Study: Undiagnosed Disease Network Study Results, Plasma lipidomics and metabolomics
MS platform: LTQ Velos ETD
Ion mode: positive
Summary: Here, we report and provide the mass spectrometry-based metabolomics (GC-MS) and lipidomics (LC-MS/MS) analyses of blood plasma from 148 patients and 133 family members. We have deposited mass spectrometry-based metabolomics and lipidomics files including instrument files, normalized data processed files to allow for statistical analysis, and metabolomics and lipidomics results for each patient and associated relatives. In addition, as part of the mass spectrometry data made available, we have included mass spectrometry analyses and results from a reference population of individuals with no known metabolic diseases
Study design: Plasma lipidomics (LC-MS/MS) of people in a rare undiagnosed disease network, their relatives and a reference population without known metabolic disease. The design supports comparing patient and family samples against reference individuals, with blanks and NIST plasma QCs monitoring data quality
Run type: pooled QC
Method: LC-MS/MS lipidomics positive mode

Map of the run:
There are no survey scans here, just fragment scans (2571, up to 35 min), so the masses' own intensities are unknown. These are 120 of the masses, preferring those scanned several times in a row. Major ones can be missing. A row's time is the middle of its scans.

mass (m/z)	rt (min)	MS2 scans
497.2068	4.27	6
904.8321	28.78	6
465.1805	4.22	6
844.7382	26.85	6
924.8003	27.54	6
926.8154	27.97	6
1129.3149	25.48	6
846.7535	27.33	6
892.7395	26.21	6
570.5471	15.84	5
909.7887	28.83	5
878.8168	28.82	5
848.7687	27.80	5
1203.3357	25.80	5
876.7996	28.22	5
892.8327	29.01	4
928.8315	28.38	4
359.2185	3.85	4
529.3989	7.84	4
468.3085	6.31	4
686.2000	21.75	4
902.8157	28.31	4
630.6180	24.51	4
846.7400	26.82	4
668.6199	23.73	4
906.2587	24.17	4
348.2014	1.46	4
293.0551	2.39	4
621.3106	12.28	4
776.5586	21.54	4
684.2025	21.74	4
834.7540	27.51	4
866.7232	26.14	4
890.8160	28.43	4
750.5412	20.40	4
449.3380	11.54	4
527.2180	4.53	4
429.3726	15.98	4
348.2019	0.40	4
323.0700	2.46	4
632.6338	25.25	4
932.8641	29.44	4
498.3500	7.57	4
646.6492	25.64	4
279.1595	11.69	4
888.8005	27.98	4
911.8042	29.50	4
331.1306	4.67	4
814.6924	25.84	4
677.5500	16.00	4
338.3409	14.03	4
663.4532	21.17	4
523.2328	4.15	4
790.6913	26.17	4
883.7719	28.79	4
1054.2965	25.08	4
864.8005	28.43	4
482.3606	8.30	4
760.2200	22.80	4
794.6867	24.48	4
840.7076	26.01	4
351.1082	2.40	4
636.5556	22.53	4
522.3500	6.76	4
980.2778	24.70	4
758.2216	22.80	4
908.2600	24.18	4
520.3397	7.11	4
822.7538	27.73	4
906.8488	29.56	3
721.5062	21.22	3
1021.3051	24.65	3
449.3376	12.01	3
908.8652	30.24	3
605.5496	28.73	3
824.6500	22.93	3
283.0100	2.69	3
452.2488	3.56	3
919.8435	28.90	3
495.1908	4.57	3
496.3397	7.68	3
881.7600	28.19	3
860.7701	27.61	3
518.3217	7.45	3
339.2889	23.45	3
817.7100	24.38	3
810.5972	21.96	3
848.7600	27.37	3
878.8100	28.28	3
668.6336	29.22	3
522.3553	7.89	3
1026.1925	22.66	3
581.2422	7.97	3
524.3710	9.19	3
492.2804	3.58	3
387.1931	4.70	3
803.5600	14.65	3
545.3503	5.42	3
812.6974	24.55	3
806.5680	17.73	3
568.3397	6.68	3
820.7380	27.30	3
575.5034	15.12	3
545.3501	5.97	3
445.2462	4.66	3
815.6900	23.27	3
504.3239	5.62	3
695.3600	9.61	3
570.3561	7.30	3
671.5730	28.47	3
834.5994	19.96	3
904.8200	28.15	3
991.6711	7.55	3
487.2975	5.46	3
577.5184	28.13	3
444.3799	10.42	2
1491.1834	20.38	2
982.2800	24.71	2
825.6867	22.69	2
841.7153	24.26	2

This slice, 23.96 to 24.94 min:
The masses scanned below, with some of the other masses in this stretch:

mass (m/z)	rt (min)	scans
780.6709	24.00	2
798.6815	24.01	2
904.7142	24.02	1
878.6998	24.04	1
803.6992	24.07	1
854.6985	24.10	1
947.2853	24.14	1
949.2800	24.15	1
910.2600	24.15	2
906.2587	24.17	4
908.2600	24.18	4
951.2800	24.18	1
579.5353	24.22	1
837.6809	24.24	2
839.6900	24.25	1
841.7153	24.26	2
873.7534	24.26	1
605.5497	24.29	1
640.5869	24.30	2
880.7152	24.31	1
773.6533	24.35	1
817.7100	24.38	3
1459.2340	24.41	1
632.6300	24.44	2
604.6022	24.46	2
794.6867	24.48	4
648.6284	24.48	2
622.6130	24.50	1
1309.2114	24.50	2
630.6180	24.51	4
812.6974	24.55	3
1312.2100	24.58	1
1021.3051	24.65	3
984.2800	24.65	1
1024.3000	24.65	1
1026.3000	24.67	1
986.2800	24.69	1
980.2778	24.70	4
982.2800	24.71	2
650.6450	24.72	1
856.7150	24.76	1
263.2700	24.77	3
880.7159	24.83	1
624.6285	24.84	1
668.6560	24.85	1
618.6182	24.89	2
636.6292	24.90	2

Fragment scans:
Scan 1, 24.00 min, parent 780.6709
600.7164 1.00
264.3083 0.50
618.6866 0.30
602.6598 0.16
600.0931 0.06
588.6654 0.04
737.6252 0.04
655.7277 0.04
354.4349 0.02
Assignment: The ion is C47H90NO7+. A better scan would help confirm this. Some main peaks are unassigned, so the spectrum may be mixed.

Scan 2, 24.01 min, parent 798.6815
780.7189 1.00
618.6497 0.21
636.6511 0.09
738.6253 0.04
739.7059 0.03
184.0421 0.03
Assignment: The ion is C47H92NO8+. A better scan would help confirm this. Some main peaks are unassigned, so the spectrum may be mixed.

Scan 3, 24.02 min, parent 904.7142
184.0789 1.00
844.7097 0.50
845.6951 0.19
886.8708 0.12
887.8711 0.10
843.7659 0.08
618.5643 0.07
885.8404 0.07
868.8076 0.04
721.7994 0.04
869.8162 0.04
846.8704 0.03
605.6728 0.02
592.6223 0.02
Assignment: Tentative composition C54H99NO7P+.

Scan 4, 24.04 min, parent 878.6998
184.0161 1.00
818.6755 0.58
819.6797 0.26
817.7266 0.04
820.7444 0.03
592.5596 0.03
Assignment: Tentative composition C52H97NO7P+. Estimated probability 0.59.
Peak formulas, by exact mass: 184.0161: C7H7NO3P+; 818.6755: C50H93NO5P+ loss of C2H4O2

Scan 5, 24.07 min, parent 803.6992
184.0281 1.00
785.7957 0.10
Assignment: Tentatively the lipid SM 41:0;O2 (C46H95N2O6P, [M+H]+). Estimated probability 0.59.
Peak formulas, by exact mass: 184.0281: C8H9O3P+•

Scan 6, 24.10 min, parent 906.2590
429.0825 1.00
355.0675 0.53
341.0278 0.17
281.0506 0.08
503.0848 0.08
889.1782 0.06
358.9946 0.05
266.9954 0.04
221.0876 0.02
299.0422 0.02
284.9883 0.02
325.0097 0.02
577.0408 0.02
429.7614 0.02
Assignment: Reads as siloxane background ion. A better scan would help confirm this. Estimated probability 0.93.

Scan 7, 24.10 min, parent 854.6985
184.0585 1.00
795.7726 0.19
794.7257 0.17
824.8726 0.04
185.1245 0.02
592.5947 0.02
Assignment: Tentative composition C50H97NO7P+. A better scan would help confirm this.

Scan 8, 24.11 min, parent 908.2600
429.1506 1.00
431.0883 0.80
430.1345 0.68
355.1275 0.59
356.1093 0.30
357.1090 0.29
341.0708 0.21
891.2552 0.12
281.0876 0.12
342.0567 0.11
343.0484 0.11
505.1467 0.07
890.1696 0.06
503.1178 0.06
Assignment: Reads as siloxane background ion. A better scan would help confirm this. Estimated probability 0.93.

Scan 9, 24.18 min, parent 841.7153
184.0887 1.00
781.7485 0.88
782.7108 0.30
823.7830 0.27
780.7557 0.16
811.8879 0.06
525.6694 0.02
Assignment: Tentative composition C49H98N2O6P+. A better scan would help confirm this.

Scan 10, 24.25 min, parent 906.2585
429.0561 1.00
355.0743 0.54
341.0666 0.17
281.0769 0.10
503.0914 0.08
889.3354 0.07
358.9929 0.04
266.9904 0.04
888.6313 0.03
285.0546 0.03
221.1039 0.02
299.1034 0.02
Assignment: Reads as siloxane background ion. A better scan would help confirm this. Estimated probability 0.93.

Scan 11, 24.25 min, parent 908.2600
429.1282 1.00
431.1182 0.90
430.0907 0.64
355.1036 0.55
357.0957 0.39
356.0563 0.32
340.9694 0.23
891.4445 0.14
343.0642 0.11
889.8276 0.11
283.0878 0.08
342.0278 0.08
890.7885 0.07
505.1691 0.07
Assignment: Reads as siloxane background ion. A better scan would help confirm this. Estimated probability 0.93.

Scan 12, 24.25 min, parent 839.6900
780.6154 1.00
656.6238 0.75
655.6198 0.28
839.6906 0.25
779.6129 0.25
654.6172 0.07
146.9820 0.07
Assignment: Tentative composition C47H95N2NaO6P+. The selected precursor is its M+2 isotope peak. Estimated probability 0.59.

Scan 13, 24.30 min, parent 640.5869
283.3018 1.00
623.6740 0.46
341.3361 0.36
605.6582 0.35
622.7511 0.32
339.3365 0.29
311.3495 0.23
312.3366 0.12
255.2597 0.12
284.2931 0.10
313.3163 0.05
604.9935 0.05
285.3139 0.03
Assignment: Tentative composition C39H78NO5+.

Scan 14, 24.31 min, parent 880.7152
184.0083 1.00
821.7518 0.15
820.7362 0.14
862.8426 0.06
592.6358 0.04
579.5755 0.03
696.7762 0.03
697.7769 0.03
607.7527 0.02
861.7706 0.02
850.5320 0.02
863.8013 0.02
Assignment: The ion is C52H99NO7P+. A better scan would help confirm this. Estimated probability 0.98.

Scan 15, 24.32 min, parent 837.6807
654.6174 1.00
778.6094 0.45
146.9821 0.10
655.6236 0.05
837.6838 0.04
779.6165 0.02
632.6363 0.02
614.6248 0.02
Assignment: Likely the lipid SM 42:1;O2 (C47H95N2O6P, [M+Na]+). Estimated probability 0.83.
Peak formulas, by exact mass: 146.9821: C2H5NaO4P+; 778.6094: C44H86NNaO6P+ loss of C3H9N; 837.6838: C47H95N2NaO6P+ (precursor)

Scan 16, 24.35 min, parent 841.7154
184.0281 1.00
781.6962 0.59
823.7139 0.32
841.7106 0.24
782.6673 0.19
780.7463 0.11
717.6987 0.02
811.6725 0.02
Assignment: Likely the lipid SM 44:2;O2 (C49H97N2O6P, [M+H]+). A better scan would help confirm this. Estimated probability 0.78.
Peak formulas, by exact mass: 184.0281: C8H9O3P+•; 781.6962: C47H94N2O4P+ loss of C2H4O2; 841.7106: C49H98N2O6P+ (precursor)

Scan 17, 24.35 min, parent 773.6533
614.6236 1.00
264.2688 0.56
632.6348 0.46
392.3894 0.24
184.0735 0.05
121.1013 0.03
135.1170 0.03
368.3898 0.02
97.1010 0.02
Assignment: Likely the lipid PE-Cer 42:1;O2 (C44H89N2O6P, [M+H]+). Estimated probability 0.73.
Peak formulas, by exact mass: 184.0735: C5H15NO4P+; 264.2688: C18H34N+; 392.3894: C26H50NO+; 614.6236: C42H80NO+; 632.6348: C42H82NO2+

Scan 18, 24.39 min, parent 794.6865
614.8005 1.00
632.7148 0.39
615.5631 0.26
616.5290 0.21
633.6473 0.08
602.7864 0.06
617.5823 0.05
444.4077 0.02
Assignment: The ion is C48H92NO7+. A better scan would help confirm this. Some main peaks are unassigned, so the spectrum may be mixed.

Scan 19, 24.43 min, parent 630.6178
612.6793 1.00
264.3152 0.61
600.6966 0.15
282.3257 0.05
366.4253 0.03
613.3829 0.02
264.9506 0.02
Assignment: The ion is C42H80NO2+. A better scan would help confirm this. Some main peaks are unassigned, so the spectrum may be mixed.

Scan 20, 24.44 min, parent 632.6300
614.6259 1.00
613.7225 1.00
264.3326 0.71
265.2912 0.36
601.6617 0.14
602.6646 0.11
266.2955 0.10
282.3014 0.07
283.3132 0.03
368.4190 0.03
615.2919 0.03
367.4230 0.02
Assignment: The ion is C42H82NO2+. A better scan would help confirm this. Some main peaks are unassigned, so the spectrum may be mixed.

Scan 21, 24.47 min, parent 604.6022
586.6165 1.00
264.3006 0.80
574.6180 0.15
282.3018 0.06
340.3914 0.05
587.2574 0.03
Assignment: The ion is C40H78NO2+. A better scan would help confirm this. Some main peaks are unassigned, so the spectrum may be mixed.

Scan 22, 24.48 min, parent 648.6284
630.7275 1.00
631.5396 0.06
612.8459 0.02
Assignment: Tentative composition C42H82NO3+. This ion alone may not settle the call. Some main peaks are unassigned, so the spectrum may be mixed.

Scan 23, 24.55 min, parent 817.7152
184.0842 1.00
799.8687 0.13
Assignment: Tentative composition C47H98N2O6P+. A better scan would help confirm this. Estimated probability 0.70.
Peak formulas, by exact mass: 184.0842: C8H12N2O3+•

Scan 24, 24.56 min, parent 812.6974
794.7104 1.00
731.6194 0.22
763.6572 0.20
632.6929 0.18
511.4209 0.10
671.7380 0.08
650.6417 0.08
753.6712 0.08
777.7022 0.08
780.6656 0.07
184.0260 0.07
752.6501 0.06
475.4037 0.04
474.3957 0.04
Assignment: Tentative composition C48H94NO8+. Some main peaks are unassigned, so the spectrum may be mixed.

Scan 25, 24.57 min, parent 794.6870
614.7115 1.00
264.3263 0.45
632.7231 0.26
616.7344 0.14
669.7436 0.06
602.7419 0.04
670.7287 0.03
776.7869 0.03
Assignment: The ion is C48H92NO7+. A better scan would help confirm this. Some main peaks are unassigned, so the spectrum may be mixed.

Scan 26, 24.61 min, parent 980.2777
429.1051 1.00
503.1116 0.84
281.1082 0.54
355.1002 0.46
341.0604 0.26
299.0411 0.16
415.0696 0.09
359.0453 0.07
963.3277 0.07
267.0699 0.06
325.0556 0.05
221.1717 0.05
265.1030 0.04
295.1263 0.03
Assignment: Ion C45H51NNaO22+, likely [M+Na]+ of C45H51NO22; structure open. A better scan would help confirm this. Estimated probability 0.93.
Peak formulas, by exact mass: 299.0411: C12H11O9+; 325.0556: C14H13O9+; 355.1002: C14H20NaO9+; 415.0696: C11H20NaO15+

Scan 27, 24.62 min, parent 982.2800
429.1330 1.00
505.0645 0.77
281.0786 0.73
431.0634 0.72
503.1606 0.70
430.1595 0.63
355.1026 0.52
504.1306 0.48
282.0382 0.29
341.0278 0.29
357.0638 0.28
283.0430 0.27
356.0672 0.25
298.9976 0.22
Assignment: Tentative composition C43H52NO25+. A better scan would help confirm this. Estimated probability 0.75.
Peak formulas, by exact mass: 282.0382: C12H10O8+•; 341.0278: C17H9O8+; 355.1026: C16H19O9+; 356.0672: C7H18NO15+; 357.0638: C21H11NO5+•; 429.1330: C26H21O6+; 430.1595: C33H20N+; 431.0634: C23H13NO8+•; 503.1606: C18H31O16+; 504.1306: C27H22NO9+

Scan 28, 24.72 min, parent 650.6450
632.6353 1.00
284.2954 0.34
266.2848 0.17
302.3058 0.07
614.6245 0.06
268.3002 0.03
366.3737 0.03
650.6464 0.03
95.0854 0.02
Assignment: Tentatively the lipid Cer 42:1;O2 (C42H83NO3, [M+H]+). Estimated probability 0.67.
Peak formulas, by exact mass: 266.2848: C18H36N+; 284.2954: C18H38NO+; 302.3058: C18H40NO2+; 614.6245: C42H80NO+ loss of 2 H2O; 632.6353: C42H82NO2+ loss of H2O; 650.6464: C42H84NO3+ (precursor)

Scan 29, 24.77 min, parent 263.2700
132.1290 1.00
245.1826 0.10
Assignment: Tentative composition C14H35N2O2+. A better scan would help confirm this. Some main peaks are unassigned, so the spectrum may be mixed.

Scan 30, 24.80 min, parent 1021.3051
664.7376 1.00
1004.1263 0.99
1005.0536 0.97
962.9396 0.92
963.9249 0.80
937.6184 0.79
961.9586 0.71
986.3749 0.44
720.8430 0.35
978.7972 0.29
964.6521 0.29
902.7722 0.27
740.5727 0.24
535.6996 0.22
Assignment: Tentative composition C47H54N2NaO22+. This ion alone may not settle the call. Some main peaks are unassigned, so the spectrum may be mixed.

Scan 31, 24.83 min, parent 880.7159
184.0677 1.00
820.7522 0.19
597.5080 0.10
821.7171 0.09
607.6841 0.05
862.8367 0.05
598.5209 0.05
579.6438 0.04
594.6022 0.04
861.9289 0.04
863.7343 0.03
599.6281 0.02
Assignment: Tentative composition C52H99NO7P+. Some main peaks are unassigned, so the spectrum may be mixed.

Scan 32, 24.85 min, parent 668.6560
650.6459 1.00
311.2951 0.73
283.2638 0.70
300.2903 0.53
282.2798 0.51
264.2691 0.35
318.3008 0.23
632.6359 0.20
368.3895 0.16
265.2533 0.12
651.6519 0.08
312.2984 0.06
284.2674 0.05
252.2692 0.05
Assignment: Likely the lipid Cer 42:0;O3 (C42H85NO4, [M+H]+). Estimated probability 0.75.
Peak formulas, by exact mass: 252.2692: C17H34N+; 264.2691: C18H34N+; 265.2533: C18H33O+; 282.2798: C18H36NO+; 283.2638: C18H35O2+; 300.2903: C18H38NO2+; 311.2951: C20H39O2+; 318.3008: C18H40NO3+; 368.3895: C24H50NO+; 632.6359: C42H82NO2+ loss of 2 H2O; 650.6459: C42H84NO3+ loss of H2O

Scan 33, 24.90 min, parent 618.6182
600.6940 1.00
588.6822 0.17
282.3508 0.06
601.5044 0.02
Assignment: Reads as inorganic or metal-containing ion. A better scan would help confirm this. Estimated probability 0.78.

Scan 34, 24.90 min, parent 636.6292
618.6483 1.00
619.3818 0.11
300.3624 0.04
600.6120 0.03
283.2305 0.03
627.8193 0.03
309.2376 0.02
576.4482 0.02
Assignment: Tentative composition C41H82NO3+. This ion alone may not settle the call. Some main peaks are unassigned, so the spectrum may be mixed.

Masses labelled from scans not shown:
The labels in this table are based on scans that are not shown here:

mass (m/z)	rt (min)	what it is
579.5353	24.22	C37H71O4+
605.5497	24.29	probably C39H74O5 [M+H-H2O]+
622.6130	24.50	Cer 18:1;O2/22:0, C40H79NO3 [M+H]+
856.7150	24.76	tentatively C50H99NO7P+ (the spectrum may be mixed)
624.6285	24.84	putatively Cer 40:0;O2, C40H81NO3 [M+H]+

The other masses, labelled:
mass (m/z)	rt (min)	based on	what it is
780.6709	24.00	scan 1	probably C47H90NO7+ (the spectrum may be mixed)
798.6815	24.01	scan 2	probably C47H92NO8+ (the spectrum may be mixed)
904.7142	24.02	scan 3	tentatively C54H99NO7P+
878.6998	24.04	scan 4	tentatively C52H97NO7P+
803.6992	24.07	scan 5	tentatively SM 41:0;O2, C46H95N2O6P [M+H]+
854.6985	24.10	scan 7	tentatively C50H97NO7P+
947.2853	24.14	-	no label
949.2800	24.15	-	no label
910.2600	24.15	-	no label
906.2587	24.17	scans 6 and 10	probably a siloxane background ion
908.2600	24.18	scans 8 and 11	probably a siloxane background ion
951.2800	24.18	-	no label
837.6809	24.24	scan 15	likely SM 42:1;O2, C47H95N2O6P [M+Na]+
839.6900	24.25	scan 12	perhaps an isotope peak of C47H95N2NaO6P+
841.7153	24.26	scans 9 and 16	likely SM 44:2;O2, C49H97N2O6P [M+H]+
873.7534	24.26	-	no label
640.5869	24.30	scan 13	tentatively C39H78NO5+
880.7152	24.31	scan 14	probably C52H99NO7P+
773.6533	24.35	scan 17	likely PE-Cer 42:1;O2, C44H89N2O6P [M+H]+
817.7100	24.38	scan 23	tentatively C47H98N2O6P+
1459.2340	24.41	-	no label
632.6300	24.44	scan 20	probably C42H82NO2+ (the spectrum may be mixed)
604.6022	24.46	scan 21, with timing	probably [M+H-H2O]+ of the molecule that gives 622.6130 (Cer 18:1;O2/22:0)
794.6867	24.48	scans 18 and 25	probably C48H92NO7+ (the spectrum may be mixed)
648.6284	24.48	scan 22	tentatively C42H82NO3+ (the spectrum may be mixed)
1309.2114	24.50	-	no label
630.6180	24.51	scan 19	probably C42H80NO2+ (the spectrum may be mixed)
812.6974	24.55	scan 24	tentatively C48H94NO8+ (the spectrum may be mixed)
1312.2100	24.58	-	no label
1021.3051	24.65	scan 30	tentatively C47H54N2NaO22+ (the spectrum may be mixed)
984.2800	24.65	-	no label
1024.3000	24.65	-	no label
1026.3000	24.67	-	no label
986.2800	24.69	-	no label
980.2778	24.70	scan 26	probably C45H51NO22 [M+Na]+
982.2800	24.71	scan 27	tentatively C43H52NO25+
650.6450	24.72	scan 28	tentatively Cer 42:1;O2, C42H83NO3 [M+H]+
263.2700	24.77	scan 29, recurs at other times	tentatively C14H35N2O2+ (the spectrum may be mixed) (perhaps background, or a peak's tail)
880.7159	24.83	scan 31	tentatively C52H99NO7P+ (the spectrum may be mixed)
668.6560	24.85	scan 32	likely Cer 42:0;O3, C42H85NO4 [M+H]+
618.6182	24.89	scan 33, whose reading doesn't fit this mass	no label
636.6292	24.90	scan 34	tentatively C41H82NO3+ (the spectrum may be mixed)

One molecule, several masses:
- At 24.50 min, 2 masses probably come from one molecule, Cer 18:1;O2/22:0 (C40H79NO3): 622.6130 [M+H]+ and 604.6022 [M+H-H2O]+.